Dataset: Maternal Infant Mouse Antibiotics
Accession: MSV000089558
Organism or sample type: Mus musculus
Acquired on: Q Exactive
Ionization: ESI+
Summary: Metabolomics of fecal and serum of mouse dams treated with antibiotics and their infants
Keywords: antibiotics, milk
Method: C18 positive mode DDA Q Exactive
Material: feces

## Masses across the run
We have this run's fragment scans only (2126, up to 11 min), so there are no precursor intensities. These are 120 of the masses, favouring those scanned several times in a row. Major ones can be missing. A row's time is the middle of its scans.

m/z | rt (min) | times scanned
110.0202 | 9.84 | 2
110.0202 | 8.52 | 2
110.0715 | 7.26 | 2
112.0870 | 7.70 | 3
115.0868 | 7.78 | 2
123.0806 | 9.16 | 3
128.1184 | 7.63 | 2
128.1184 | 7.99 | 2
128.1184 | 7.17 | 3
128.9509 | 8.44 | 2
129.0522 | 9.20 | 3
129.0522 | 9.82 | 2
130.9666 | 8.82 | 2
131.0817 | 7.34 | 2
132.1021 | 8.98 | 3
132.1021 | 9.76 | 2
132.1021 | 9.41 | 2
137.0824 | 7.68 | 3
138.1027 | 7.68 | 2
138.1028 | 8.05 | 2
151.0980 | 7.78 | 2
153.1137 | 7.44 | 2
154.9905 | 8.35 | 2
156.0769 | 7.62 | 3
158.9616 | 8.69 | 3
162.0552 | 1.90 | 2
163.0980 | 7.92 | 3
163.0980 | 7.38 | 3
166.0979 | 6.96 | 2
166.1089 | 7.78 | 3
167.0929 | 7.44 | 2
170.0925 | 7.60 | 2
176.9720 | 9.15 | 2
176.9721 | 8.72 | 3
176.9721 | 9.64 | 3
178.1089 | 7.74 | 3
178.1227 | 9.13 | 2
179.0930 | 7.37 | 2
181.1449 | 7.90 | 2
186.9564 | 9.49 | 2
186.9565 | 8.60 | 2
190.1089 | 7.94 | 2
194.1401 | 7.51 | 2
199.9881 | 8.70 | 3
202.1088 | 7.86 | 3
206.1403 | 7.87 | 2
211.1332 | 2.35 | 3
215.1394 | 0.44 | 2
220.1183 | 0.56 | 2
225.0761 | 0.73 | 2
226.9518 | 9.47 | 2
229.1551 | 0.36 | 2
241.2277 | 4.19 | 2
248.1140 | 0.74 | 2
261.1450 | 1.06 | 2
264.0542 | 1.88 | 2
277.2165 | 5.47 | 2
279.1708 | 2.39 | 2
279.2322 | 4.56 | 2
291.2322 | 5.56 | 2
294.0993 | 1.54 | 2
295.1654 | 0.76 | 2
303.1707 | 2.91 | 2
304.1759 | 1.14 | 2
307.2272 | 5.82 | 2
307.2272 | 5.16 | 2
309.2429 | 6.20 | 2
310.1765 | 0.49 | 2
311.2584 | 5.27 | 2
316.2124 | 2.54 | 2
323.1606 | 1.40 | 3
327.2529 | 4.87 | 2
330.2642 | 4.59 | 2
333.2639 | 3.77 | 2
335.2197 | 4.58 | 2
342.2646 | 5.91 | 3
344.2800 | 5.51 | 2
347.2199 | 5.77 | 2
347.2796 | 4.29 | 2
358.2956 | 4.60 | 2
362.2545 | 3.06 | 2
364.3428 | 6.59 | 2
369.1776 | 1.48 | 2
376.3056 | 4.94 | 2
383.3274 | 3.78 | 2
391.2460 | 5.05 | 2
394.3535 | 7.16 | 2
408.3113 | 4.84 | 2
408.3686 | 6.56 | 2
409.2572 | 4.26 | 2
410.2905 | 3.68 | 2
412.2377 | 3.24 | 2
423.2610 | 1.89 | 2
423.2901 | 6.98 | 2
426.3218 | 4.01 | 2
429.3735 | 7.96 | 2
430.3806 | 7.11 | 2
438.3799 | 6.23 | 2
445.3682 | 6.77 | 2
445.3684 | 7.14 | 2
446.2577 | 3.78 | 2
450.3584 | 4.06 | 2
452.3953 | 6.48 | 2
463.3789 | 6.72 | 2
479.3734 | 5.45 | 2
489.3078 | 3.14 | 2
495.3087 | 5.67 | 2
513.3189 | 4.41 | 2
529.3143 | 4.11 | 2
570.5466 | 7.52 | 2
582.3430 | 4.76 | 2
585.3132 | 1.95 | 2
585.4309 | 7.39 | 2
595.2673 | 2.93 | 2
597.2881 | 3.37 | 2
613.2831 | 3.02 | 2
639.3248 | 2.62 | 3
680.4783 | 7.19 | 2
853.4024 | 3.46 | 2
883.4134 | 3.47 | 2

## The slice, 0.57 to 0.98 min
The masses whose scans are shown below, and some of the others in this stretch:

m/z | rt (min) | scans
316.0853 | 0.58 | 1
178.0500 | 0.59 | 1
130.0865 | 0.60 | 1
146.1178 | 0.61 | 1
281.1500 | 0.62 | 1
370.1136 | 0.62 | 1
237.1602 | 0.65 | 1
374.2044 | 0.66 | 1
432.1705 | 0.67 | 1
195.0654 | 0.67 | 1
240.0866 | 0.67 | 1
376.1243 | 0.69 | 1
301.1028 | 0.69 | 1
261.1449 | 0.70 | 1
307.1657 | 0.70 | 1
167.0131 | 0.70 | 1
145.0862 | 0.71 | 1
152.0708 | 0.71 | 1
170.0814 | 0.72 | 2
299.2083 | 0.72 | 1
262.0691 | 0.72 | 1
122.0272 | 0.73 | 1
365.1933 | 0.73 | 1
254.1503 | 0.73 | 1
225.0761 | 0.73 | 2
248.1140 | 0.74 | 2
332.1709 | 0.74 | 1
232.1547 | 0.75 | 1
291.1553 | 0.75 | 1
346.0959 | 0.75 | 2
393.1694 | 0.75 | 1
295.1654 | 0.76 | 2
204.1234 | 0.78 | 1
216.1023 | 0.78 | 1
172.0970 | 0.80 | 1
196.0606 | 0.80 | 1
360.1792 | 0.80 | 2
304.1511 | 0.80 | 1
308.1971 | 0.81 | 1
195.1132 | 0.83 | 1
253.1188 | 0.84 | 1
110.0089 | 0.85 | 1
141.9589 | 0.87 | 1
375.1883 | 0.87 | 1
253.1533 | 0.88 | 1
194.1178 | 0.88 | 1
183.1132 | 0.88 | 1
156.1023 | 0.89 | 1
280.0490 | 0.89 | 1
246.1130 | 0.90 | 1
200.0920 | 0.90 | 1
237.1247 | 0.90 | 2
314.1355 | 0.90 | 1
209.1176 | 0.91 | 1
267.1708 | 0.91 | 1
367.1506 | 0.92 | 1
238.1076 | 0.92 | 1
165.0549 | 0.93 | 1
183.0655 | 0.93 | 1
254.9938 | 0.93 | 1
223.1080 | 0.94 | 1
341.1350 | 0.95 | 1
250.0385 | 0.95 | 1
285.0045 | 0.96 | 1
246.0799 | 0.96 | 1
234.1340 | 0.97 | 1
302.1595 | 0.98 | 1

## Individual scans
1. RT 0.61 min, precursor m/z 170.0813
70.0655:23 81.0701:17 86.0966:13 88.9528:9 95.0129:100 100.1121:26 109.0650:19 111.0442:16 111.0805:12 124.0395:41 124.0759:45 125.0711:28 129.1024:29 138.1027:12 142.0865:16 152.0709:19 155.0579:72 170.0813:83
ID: The ion is C8H12NO3+. Confidence 0.99.
Peak assignments:
  70.0655 = C4H8N+
  81.0701 = C6H9+ loss of C2H3NO3
  86.0966 = C5H12N+ loss of C3O3
  95.0129 = C5H3O2+ loss of C3H9NO
  109.0650 = C7H9O+ loss of CH3NO2
  111.0442 = C6H7O2+ loss of C2H5NO
  111.0805 = C7H11O+ loss of CHNO2
  124.0395 = C6H6NO2+ loss of C2H6O
  124.0759 = C7H10NO+ loss of CH2O2
  142.0865 = C7H12NO2+ loss of CO
  152.0709 = C8H10NO2+ loss of H2O
  155.0579 = C7H9NO3+•
  170.0813 = C8H12NO3+ precursor

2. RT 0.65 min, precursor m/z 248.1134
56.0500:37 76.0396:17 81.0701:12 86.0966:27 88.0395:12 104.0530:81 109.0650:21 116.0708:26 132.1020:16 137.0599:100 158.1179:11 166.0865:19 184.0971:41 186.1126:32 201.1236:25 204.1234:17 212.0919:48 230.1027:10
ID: Ion C10H18NO6+, likely [M+H]+ of C10H17NO6; structure open. Confidence 0.97. Likely class: Carboxylic acids and derivatives.
Peak assignments:
  56.0500 = C3H6N+
  76.0396 = C2H6NO2+
  81.0701 = C6H9+
  86.0966 = C5H12N+
  88.0395 = C3H6NO2+
  109.0650 = C7H9O+
  116.0708 = C5H10NO2+
  132.1020 = C6H14NO2+
  137.0599 = C8H9O2+
  158.1179 = C8H16NO2+ loss of C2H2O4
  166.0865 = C9H12NO2+
  184.0971 = C9H14NO3+ loss of CH2O2 + H2O
  186.1126 = C9H16NO3+ loss of CH2O3
  204.1234 = C9H18NO4+ loss of CO2
  212.0919 = C10H14NO4+ loss of 2 H2O
  230.1027 = C10H16NO5+ loss of H2O

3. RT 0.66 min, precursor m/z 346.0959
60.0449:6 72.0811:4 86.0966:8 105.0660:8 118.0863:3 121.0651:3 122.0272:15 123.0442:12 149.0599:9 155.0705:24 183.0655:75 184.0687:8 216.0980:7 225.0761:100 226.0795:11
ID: Ion C14H20NO7S+, likely [M+H]+ of C14H19NO7S; structure open. Confidence 0.99.
Structure candidates for C14H19NO7S [M+H]+, most likely first:
  COc1cc(C(CC(=O)O)SCC(N)C(=O)O)cc(OC)c1O (in silico) (19%)
  none of these (81%)
Peak assignments:
  60.0449 = C2H6NO+
  86.0966 = C5H12N+
  122.0272 = C3H8NO2S+
  123.0442 = C7H7O2+
  149.0599 = C9H9O2+
  155.0705 = C8H11O3+
  183.0655 = C9H11O4+
  225.0761 = C11H13O5+

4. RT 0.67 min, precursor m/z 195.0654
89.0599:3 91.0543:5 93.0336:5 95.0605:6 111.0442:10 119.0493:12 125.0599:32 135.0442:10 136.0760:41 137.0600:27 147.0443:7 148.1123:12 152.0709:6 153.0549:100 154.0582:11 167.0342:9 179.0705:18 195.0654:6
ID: Ion C10H11O4+, likely [M+H]+ of C10H10O4; structure open. Confidence 0.91.
Peak assignments:
  91.0543 = C7H7+
  93.0336 = C6H5O+
  111.0442 = C6H7O2+ loss of C4H4O2
  119.0493 = C8H7O+ loss of C2H4O3
  125.0599 = C7H9O2+ loss of C3H2O2
  135.0442 = C8H7O2+ loss of C2H4O2
  137.0600 = C8H9O2+ loss of C2H2O2
  147.0443 = C9H7O2+ loss of CH4O2
  153.0549 = C8H9O3+ loss of C2H2O
  167.0342 = C8H7O4+ loss of C2H4
  195.0654 = C10H11O4+ precursor

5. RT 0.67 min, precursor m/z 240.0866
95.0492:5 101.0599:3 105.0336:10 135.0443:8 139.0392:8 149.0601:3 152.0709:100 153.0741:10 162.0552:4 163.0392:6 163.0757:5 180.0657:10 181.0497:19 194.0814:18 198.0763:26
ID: N-Acetyl-3-hydroxy-L-tyrosine, C11H13NO5, [M+H]+, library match (level 2). SMILES c1(O)cc(CC(NC(C)=O)C(=O)O)ccc1O.
Peak assignments:
  135.0443 = C8H7O2+
  139.0392 = C7H7O3+
  152.0709 = C8H10NO2+ loss of C3H4O3
  162.0552 = C9H8NO2+ loss of C2H6O3
  163.0392 = C9H7O3+ loss of C2H7NO2
  180.0657 = C9H10NO3+ loss of C2H4O2
  181.0497 = C9H9O4+ from *C(Cc1ccc(O)c(O)c1)C(=O)O
  194.0814 = C10H12NO3+ loss of CH2O2
  198.0763 = C9H12NO4+ loss of C2H2O

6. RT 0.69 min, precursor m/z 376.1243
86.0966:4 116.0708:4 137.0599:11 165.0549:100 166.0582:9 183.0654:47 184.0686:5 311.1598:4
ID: Ion C15H22NO10+, likely [M+NH4]+ of C15H18O10; structure open. Confidence 0.99. Likely class: Organooxygen compounds.
Structure candidates for C15H18O10 [M+NH4]+, most likely first:
  O=C(O)CCc1cc(O)cc(OC2OC(C(=O)O)C(O)C(O)C2O)c1 (8%)
  O=C(CCc1cc(O)cc(O)c1)OC1OC(C(=O)O)C(O)C(O)C1O (in silico) (3%)
  none of these (89%)
Peak assignments:
  137.0599 = C8H9O2+
  165.0549 = C9H9O3+
  183.0654 = C9H11O4+

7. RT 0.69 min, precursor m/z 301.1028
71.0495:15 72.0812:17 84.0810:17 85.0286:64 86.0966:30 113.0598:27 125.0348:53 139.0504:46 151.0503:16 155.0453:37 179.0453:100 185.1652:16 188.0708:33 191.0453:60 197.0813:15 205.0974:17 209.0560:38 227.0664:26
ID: Ion C12H17N2O7+, likely [M+H]+ of C12H16N2O7; structure open. Confidence 0.94.
Peak assignments:
  71.0495 = C4H7O+
  72.0812 = C4H10N+
  84.0810 = C5H10N+
  85.0286 = C4H5O2+
  86.0966 = C5H12N+
  113.0598 = C6H9O2+
  125.0348 = C5H5N2O2+
  139.0504 = C6H7N2O2+
  151.0503 = C7H7N2O2+
  155.0453 = C6H7N2O3+
  179.0453 = C8H7N2O3+
  188.0708 = C11H10NO2+
  191.0453 = C9H7N2O3+
  197.0813 = C10H13O4+
  205.0974 = C11H13N2O2+ loss of CH4O5
  209.0560 = C9H9N2O4+ loss of C3H8O3
  227.0664 = C9H11N2O5+ loss of C3H6O2

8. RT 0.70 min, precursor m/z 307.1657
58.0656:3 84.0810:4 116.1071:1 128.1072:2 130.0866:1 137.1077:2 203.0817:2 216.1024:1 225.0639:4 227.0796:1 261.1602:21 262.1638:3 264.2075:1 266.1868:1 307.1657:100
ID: The ion is C16H23N2O4+. Confidence 0.98.
Peak assignments:
  58.0656 = C3H8N+
  84.0810 = C5H10N+
  128.1072 = C7H14NO+
  130.0866 = C6H12NO2+
  137.1077 = C8H13N2+
  203.0817 = C11H11N2O2+
  216.1024 = C13H14NO2+ loss of C3H9NO2
  261.1602 = C15H21N2O2+ loss of CH2O2
  307.1657 = C16H23N2O4+ precursor

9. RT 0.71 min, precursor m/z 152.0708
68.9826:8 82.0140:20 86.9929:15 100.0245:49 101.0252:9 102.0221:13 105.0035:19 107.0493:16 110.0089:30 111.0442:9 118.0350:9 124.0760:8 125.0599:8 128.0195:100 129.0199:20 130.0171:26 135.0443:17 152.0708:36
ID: The ion is C8H10NO2+. Much of the strong signal is not assigned to this ion.

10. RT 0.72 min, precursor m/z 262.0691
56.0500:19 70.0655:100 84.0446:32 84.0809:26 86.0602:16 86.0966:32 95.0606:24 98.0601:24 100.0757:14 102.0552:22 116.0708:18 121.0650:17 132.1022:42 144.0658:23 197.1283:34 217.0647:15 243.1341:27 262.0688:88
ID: Comes out with scan 5, and the two masses fit one molecule, C11H13NO5, as [M+H]+ there and [M+Na]+ here. Going by this scan only: [M+Na]+ of C11H13NO5; probably CC(=O)NC(Cc1ccc(O)c(O)c1)C(=O)O or a near isomer. This ion alone may not settle the call. Confidence 0.77.
Peak assignments:
  56.0500 = C3H6N+
  70.0655 = C4H8N+
  84.0446 = C4H6NO+
  84.0809 = C5H10N+
  86.0602 = C4H8NO+
  98.0601 = C5H8NO+
  100.0757 = C5H10NO+
  102.0552 = C4H8NO2+
  116.0708 = C5H10NO2+
  121.0650 = C8H9O+
  144.0658 = C6H10NO3+
  262.0688 = C11H13NNaO5+ precursor

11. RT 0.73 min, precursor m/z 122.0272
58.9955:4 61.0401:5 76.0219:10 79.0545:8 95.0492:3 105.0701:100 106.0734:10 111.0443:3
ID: Best ion formula, uncertain: C3H8NO2S+. Much of the strong signal is not assigned to this ion.

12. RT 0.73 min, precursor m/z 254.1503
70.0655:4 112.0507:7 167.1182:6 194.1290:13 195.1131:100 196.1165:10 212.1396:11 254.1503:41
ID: The ion is C12H20N3O3+. Confidence 0.99.
Peak assignments:
  70.0655 = C4H8N+
  112.0507 = C4H6N3O+
  167.1182 = C9H15N2O+ loss of C3H5NO2
  194.1290 = C10H16N3O+ loss of C2H4O2
  195.1131 = C10H15N2O2+ loss of C2H5NO
  212.1396 = C10H18N3O2+ loss of C2H2O
  254.1503 = C12H20N3O3+ precursor

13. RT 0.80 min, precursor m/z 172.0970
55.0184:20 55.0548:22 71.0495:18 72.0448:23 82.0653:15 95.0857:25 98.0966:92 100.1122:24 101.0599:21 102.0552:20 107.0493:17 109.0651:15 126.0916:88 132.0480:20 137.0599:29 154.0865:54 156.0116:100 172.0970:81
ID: The ion is C8H14NO3+. Confidence 0.99.
Peak assignments:
  55.0184 = C3H3O+
  55.0548 = C4H7+
  71.0495 = C4H7O+
  72.0448 = C3H6NO+
  82.0653 = C5H8N+ loss of C3H6O3
  95.0857 = C7H11+ loss of CH3NO3
  98.0966 = C6H12N+ loss of C2H2O3
  100.1122 = C6H14N+ loss of C2O3
  101.0599 = C5H9O2+ loss of C3H5NO
  102.0552 = C4H8NO2+ loss of C4H6O
  107.0493 = C7H7O+
  109.0651 = C7H9O+ loss of CH5NO2
  126.0916 = C7H12NO+ loss of CH2O2
  137.0599 = C8H9O2+ loss of H2O + NH3
  154.0865 = C8H12NO2+ loss of H2O
  172.0970 = C8H14NO3+ precursor

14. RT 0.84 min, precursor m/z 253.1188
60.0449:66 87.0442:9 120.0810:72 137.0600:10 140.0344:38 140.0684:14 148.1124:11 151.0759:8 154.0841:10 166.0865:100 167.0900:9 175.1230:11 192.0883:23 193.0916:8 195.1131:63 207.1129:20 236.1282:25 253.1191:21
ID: [M+H]+ of C12H16N2O4; probably Ser-phe, NC(CO)C(=O)NC(Cc1ccccc1)C(=O)O or a near isomer. Confidence 0.74. Likely class: Carboxylic acids and derivatives.
Peak assignments:
  60.0449 = C2H6NO+
  87.0442 = C4H7O2+
  120.0810 = C8H10N+
  137.0600 = C8H9O2+
  140.0344 = C6H6NO3+
  148.1124 = C10H14N+
  151.0759 = C9H11O2+
  166.0865 = C9H12NO2+ loss of C3H5NO2
  175.1230 = C11H15N2+ loss of CH2O4
  195.1131 = C10H15N2O2+ loss of C2H2O2
  207.1129 = C11H15N2O2+ loss of CH2O2
  253.1191 = C12H17N2O4+ precursor

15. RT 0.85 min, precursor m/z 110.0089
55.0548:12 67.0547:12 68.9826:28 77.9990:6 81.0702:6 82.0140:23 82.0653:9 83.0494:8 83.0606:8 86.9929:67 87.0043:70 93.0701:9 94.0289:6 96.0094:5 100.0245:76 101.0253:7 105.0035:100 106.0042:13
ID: Likely magnesium adduct ion: MgC3H4NO2+. Confidence 0.96.

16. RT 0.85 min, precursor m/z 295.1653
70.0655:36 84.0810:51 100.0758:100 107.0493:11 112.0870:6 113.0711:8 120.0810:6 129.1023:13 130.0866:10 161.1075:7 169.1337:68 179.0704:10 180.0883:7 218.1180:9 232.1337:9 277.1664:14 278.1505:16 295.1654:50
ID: Best ion formula, uncertain: C15H23N2O4+. A better scan would help confirm this. Confidence 0.81.
Peak assignments:
  70.0655 = C4H8N+
  84.0810 = C5H10N+
  100.0758 = C5H10NO+
  107.0493 = C7H7O+
  113.0711 = C5H9N2O+
  120.0810 = C8H10N+
  129.1023 = C6H13N2O+
  130.0866 = C6H12NO2+
  161.1075 = C10H13N2+
  169.1337 = C9H17N2O+
  179.0704 = C10H11O3+
  218.1180 = C13H16NO2+ loss of C2H7NO2
  232.1337 = C14H18NO2+ loss of CH5NO2
  295.1654 = C15H23N2O4+ precursor

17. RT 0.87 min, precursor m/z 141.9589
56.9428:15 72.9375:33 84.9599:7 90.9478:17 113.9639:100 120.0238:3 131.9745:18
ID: Reads as inorganic or metal-containing ion. Confidence 0.80.

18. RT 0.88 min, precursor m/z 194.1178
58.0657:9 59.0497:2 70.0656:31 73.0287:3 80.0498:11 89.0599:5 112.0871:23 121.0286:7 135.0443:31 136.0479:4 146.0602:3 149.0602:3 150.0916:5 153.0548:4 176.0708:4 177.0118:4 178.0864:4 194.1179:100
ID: Ion C11H16NO2+, likely [M+H]+ of C11H15NO2; structure open. A better scan would help confirm this. Confidence 0.74.
Peak assignments:
  58.0657 = C3H8N+
  59.0497 = C3H7O+
  70.0656 = C4H8N+
  73.0287 = C3H5O2+
  80.0498 = C5H6N+
  121.0286 = C7H5O2+ loss of C4H11N
  135.0443 = C8H7O2+ loss of C3H9N
  146.0602 = C9H8NO+
  149.0602 = C9H9O2+ loss of C2H7N
  150.0916 = C9H12NO+ loss of C2H4O
  178.0864 = C10H12NO2+ loss of CH4
  194.1179 = C11H16NO2+ precursor

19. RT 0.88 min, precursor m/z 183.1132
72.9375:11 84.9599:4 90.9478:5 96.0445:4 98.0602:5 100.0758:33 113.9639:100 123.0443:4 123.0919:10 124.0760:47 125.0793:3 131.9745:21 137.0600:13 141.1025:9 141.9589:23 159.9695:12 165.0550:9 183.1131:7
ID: Best ion formula, uncertain: C9H15N2O2+. This ion alone may not settle the call. Much of the strong signal is not assigned to this ion.

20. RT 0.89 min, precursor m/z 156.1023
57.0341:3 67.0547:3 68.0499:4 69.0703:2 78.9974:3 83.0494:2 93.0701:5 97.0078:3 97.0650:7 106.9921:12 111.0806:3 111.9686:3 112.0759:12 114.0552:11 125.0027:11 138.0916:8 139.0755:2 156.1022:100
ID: The ion is C8H14NO2+. Confidence 0.97.
Peak assignments:
  57.0341 = C3H5O+ loss of C5H9NO
  67.0547 = C5H7+ loss of C3H7NO2
  68.0499 = C4H6N+ loss of C4H8O2
  69.0703 = C5H9+ loss of C3H5NO2
  83.0494 = C5H7O+ loss of C3H7NO
  93.0701 = C7H9+ loss of CH5NO2
  97.0650 = C6H9O+ loss of C2H5NO
  111.0806 = C7H11O+ loss of CH3NO
  112.0759 = C6H10NO+ loss of C2H4O
  114.0552 = C5H8NO2+ loss of C3H6
  138.0916 = C8H12NO+ loss of H2O
  139.0755 = C8H11O2+ loss of NH3
  156.1022 = C8H14NO2+ precursor

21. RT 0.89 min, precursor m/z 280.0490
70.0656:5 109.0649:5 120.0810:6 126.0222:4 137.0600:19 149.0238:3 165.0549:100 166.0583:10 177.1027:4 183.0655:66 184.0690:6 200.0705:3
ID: Best ion formula, uncertain: C9H14NO7S+. Much of the strong signal is not assigned to this ion.

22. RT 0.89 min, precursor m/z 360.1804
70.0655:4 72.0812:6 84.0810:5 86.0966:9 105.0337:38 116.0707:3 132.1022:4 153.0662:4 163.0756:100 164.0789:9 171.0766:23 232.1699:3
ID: [M+NH4]+ of C20H22O5; best candidate, uncertain: Di(propylene glycol) dibenzoate, CC(COCC(C)OC(=O)c1ccccc1)OC(=O)c1ccccc1. Confidence 0.59.
Structure candidates for C20H22O5 [M+NH4]+, most likely first:
  Di(propylene glycol) dibenzoate, CC(COCC(C)OC(=O)c1ccccc1)OC(=O)c1ccccc1 (59%)
  2-(2-benzoyloxypropoxy)propyl benzoate, CC(COC(=O)c1ccccc1)OCC(C)OC(=O)c1ccccc1 (14%)
  2-(1-benzoyloxypropan-2-yloxy)propyl benzoate, CC(COC(=O)c1ccccc1)OC(C)COC(=O)c1ccccc1 (6%)
  3-(3-benzoyloxypropoxy)propyl benzoate, O=C(OCCCOCCCOC(=O)c1ccccc1)c1ccccc1 (4%)
  none of these (17%)
Peak assignments:
  105.0337 = C7H5O+
  163.0756 = C10H11O2+

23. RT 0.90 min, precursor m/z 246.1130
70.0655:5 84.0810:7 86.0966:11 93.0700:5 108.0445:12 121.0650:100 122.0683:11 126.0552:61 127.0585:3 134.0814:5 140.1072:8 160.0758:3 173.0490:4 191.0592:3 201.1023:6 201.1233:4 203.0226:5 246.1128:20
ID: Best ion formula, uncertain: C14H16NO3+. Confidence 0.83.
Peak assignments:
  70.0655 = C4H8N+
  84.0810 = C5H10N+
  93.0700 = C7H9+
  108.0445 = C6H6NO+
  121.0650 = C8H9O+
  126.0552 = C6H8NO2+
  246.1128 = C14H16NO3+ precursor

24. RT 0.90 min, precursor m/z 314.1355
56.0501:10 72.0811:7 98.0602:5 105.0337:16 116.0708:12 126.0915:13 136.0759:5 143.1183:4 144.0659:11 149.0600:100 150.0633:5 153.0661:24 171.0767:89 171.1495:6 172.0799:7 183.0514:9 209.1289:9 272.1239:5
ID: Formula candidates: C13H20N3O6+, score 0.72. If right, neutral C13H19N3O6, [M+H]+. Under C13H20N3O6+: fragment formulas: 272.1239 C11H18N3O5+, 209.1289 C11H17N2O2+, 171.0767 C7H11N2O3+, 153.0661 C7H9N2O2+, 149.0600 C9H9O2+, 144.0659 C6H10NO3+, 143.1183 C7H15N2O+, 136.0759 C8H10NO+, 126.0915 C7H12NO+, 116.0708 C5H10NO2+, 105.0337 C7H5O+, 98.0602 C5H8NO+, 72.0811 C4H10N+, 56.0501 C3H6N+.

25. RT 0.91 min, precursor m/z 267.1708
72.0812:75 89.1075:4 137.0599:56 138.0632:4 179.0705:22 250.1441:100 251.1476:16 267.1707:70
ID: [M+H]+ of C14H22N2O3, probably COc1cc(CCC(=O)NCCCCN)ccc1O. Confidence 0.77.
Structure candidates for C14H22N2O3 [M+H]+, most likely first:
  COc1cc(CCC(=O)NCCCCN)ccc1O (77%)
  none of these (23%)
Peak assignments:
  72.0812 = C4H10N+ from *CCCCN
  137.0599 = C8H9O2+ from *Cc1ccc(O)c(OC)c1
  179.0705 = C10H11O3+ from *C(=O)CCc1ccc(O)c(OC)c1
  250.1441 = C14H20NO3+ loss of NH3
  267.1707 = C14H23N2O3+ precursor

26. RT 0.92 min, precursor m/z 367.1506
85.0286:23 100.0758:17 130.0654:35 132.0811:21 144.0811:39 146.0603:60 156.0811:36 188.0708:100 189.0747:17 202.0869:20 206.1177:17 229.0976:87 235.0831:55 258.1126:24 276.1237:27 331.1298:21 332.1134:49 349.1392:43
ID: [M+H]+ of C17H22N2O7; probably 1-beta-D-Glucopyranosyl-L-tryptophan, NC(Cc1cn(C2OC(CO)C(O)C(O)C2O)c2ccccc12)C(=O)O or a near isomer. Confidence 0.82.
Peak assignments:
  85.0286 = C4H5O2+
  100.0758 = C5H10NO+
  130.0654 = C9H8N+
  132.0811 = C9H10N+
  144.0811 = C10H10N+
  146.0603 = C9H8NO+
  156.0811 = C11H10N+
  188.0708 = C11H10NO2+
  202.0869 = C12H12NO2+
  206.1177 = C12H16NO2+
  229.0976 = C13H13N2O2+
  258.1126 = C15H16NO3+
  276.1237 = C15H18NO4+ loss of C2H5NO3
  331.1298 = C17H19N2O5+ loss of 2 H2O
  332.1134 = C17H18NO6+ loss of H2O + NH3
  349.1392 = C17H21N2O6+ loss of H2O

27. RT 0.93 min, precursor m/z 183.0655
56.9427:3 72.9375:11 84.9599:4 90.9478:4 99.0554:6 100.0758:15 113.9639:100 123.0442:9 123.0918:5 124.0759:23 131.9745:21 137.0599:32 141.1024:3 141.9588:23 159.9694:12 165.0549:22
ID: Ion C9H11O4+, likely [M+H]+ of C9H10O4; structure open. Much of the strong signal is not assigned to this ion.

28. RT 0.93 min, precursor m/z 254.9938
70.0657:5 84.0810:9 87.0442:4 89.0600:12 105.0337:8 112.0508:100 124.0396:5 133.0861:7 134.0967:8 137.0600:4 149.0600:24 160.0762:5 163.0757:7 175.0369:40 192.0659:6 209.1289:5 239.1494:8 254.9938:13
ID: Best ion formula, uncertain: C8H8NaO6S+.

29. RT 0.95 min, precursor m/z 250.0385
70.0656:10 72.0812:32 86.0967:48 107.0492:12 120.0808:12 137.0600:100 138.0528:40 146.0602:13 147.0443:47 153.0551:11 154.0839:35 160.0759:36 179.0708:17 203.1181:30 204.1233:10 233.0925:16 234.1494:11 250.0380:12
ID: By mass alone: 153.0551 C8H9O3+, 107.0492 C7H7O+, 72.0812 C4H10N+, 70.0656 C4H8N+.

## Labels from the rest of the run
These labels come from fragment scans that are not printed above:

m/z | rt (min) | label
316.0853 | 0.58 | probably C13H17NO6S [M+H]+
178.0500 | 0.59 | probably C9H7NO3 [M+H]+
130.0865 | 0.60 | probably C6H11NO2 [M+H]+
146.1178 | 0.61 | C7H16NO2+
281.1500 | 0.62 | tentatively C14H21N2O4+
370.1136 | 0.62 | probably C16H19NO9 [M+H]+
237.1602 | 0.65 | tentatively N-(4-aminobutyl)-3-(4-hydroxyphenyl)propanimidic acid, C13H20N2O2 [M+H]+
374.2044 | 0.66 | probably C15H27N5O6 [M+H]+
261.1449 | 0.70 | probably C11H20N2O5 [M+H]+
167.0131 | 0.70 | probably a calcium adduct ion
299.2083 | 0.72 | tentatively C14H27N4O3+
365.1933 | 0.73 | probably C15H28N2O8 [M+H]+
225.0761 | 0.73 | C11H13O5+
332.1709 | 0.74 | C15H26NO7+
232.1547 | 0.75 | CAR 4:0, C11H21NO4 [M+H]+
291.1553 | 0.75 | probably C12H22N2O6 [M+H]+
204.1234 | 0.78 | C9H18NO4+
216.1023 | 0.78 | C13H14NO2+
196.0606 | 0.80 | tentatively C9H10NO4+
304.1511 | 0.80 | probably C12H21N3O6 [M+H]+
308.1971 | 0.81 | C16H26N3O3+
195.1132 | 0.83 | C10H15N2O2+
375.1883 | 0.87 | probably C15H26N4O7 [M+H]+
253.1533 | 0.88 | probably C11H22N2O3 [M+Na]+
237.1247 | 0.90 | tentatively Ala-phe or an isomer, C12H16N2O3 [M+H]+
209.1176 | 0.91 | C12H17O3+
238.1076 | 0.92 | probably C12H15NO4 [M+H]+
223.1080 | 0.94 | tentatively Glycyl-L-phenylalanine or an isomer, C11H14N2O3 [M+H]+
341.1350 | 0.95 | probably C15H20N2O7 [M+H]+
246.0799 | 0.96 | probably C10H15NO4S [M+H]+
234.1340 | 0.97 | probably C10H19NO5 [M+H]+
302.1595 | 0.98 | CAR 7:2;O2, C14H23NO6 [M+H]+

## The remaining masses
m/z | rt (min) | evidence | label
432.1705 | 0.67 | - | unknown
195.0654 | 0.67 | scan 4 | probably C10H10O4 [M+H]+
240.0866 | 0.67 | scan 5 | putatively N-Acetyl-3-hydroxy-L-tyrosine, C11H13NO5 [M+H]+
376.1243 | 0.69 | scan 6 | probably C15H18O10 [M+NH4]+
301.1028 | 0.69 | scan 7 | probably C12H16N2O7 [M+H]+
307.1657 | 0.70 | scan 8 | C16H23N2O4+
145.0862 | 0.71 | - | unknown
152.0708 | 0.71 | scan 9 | probably C8H10NO2+ (the spectrum may be mixed)
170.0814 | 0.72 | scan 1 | C8H12NO3+
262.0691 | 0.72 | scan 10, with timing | likely CC(=O)NC(Cc1ccc(O)c(O)c1)C(=O)O or an isomer, C11H13NO5 [M+Na]+, though it may just be [M+Na]+ of the molecule that gives 240.0866 (putatively N-Acetyl-3-hydroxy-L-tyrosine)
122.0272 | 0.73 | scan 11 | tentatively C3H8NO2S+ (the spectrum may be mixed)
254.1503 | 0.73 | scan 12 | C12H20N3O3+
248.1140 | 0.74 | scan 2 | probably C10H17NO6 [M+H]+
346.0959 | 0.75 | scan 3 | probably C14H19NO7S [M+H]+
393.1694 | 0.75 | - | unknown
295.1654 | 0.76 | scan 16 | tentatively C15H23N2O4+
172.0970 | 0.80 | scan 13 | C8H14NO3+
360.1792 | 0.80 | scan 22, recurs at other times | tentatively Di(propylene glycol) dibenzoate, C20H22O5 [M+NH4]+, usually a lab contaminant (perhaps background, or a peak's tail)
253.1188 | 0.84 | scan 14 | likely Ser-phe or an isomer, C12H16N2O4 [M+H]+
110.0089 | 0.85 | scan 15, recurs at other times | probably a magnesium adduct ion (perhaps background, or a peak's tail)
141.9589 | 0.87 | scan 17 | probably an inorganic or metal-containing ion
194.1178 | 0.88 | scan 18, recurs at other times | probably C11H15NO2 [M+H]+ (perhaps background, or a peak's tail)
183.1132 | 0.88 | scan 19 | tentatively C9H15N2O2+ (the spectrum may be mixed)
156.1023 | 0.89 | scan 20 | C8H14NO2+
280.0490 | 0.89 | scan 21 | tentatively C9H14NO7S+ (the spectrum may be mixed)
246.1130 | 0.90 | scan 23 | tentatively C14H16NO3+
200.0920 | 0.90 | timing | probably [M+NH4]+ of the molecule that gives 183.0655 (C9H10O4)
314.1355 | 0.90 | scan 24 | unknown
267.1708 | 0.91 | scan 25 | likely COc1cc(CCC(=O)NCCCCN)ccc1O, C14H22N2O3 [M+H]+
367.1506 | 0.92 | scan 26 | likely 1-beta-D-Glucopyranosyl-L-tryptophan or an isomer, C17H22N2O7 [M+H]+
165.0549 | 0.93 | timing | probably [M+H-H2O]+ of the molecule that gives 183.0655 (C9H10O4)
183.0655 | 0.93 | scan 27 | probably C9H10O4 [M+H]+ (the spectrum may be mixed)
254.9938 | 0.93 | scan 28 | tentatively C8H8NaO6S+
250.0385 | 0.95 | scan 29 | unknown
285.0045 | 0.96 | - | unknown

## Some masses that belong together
- At 0.93 min, 3 masses probably come from one molecule, C9H10O4: 183.0655 [M+H]+, 200.0920 [M+NH4]+ and 165.0549 [M+H-H2O]+.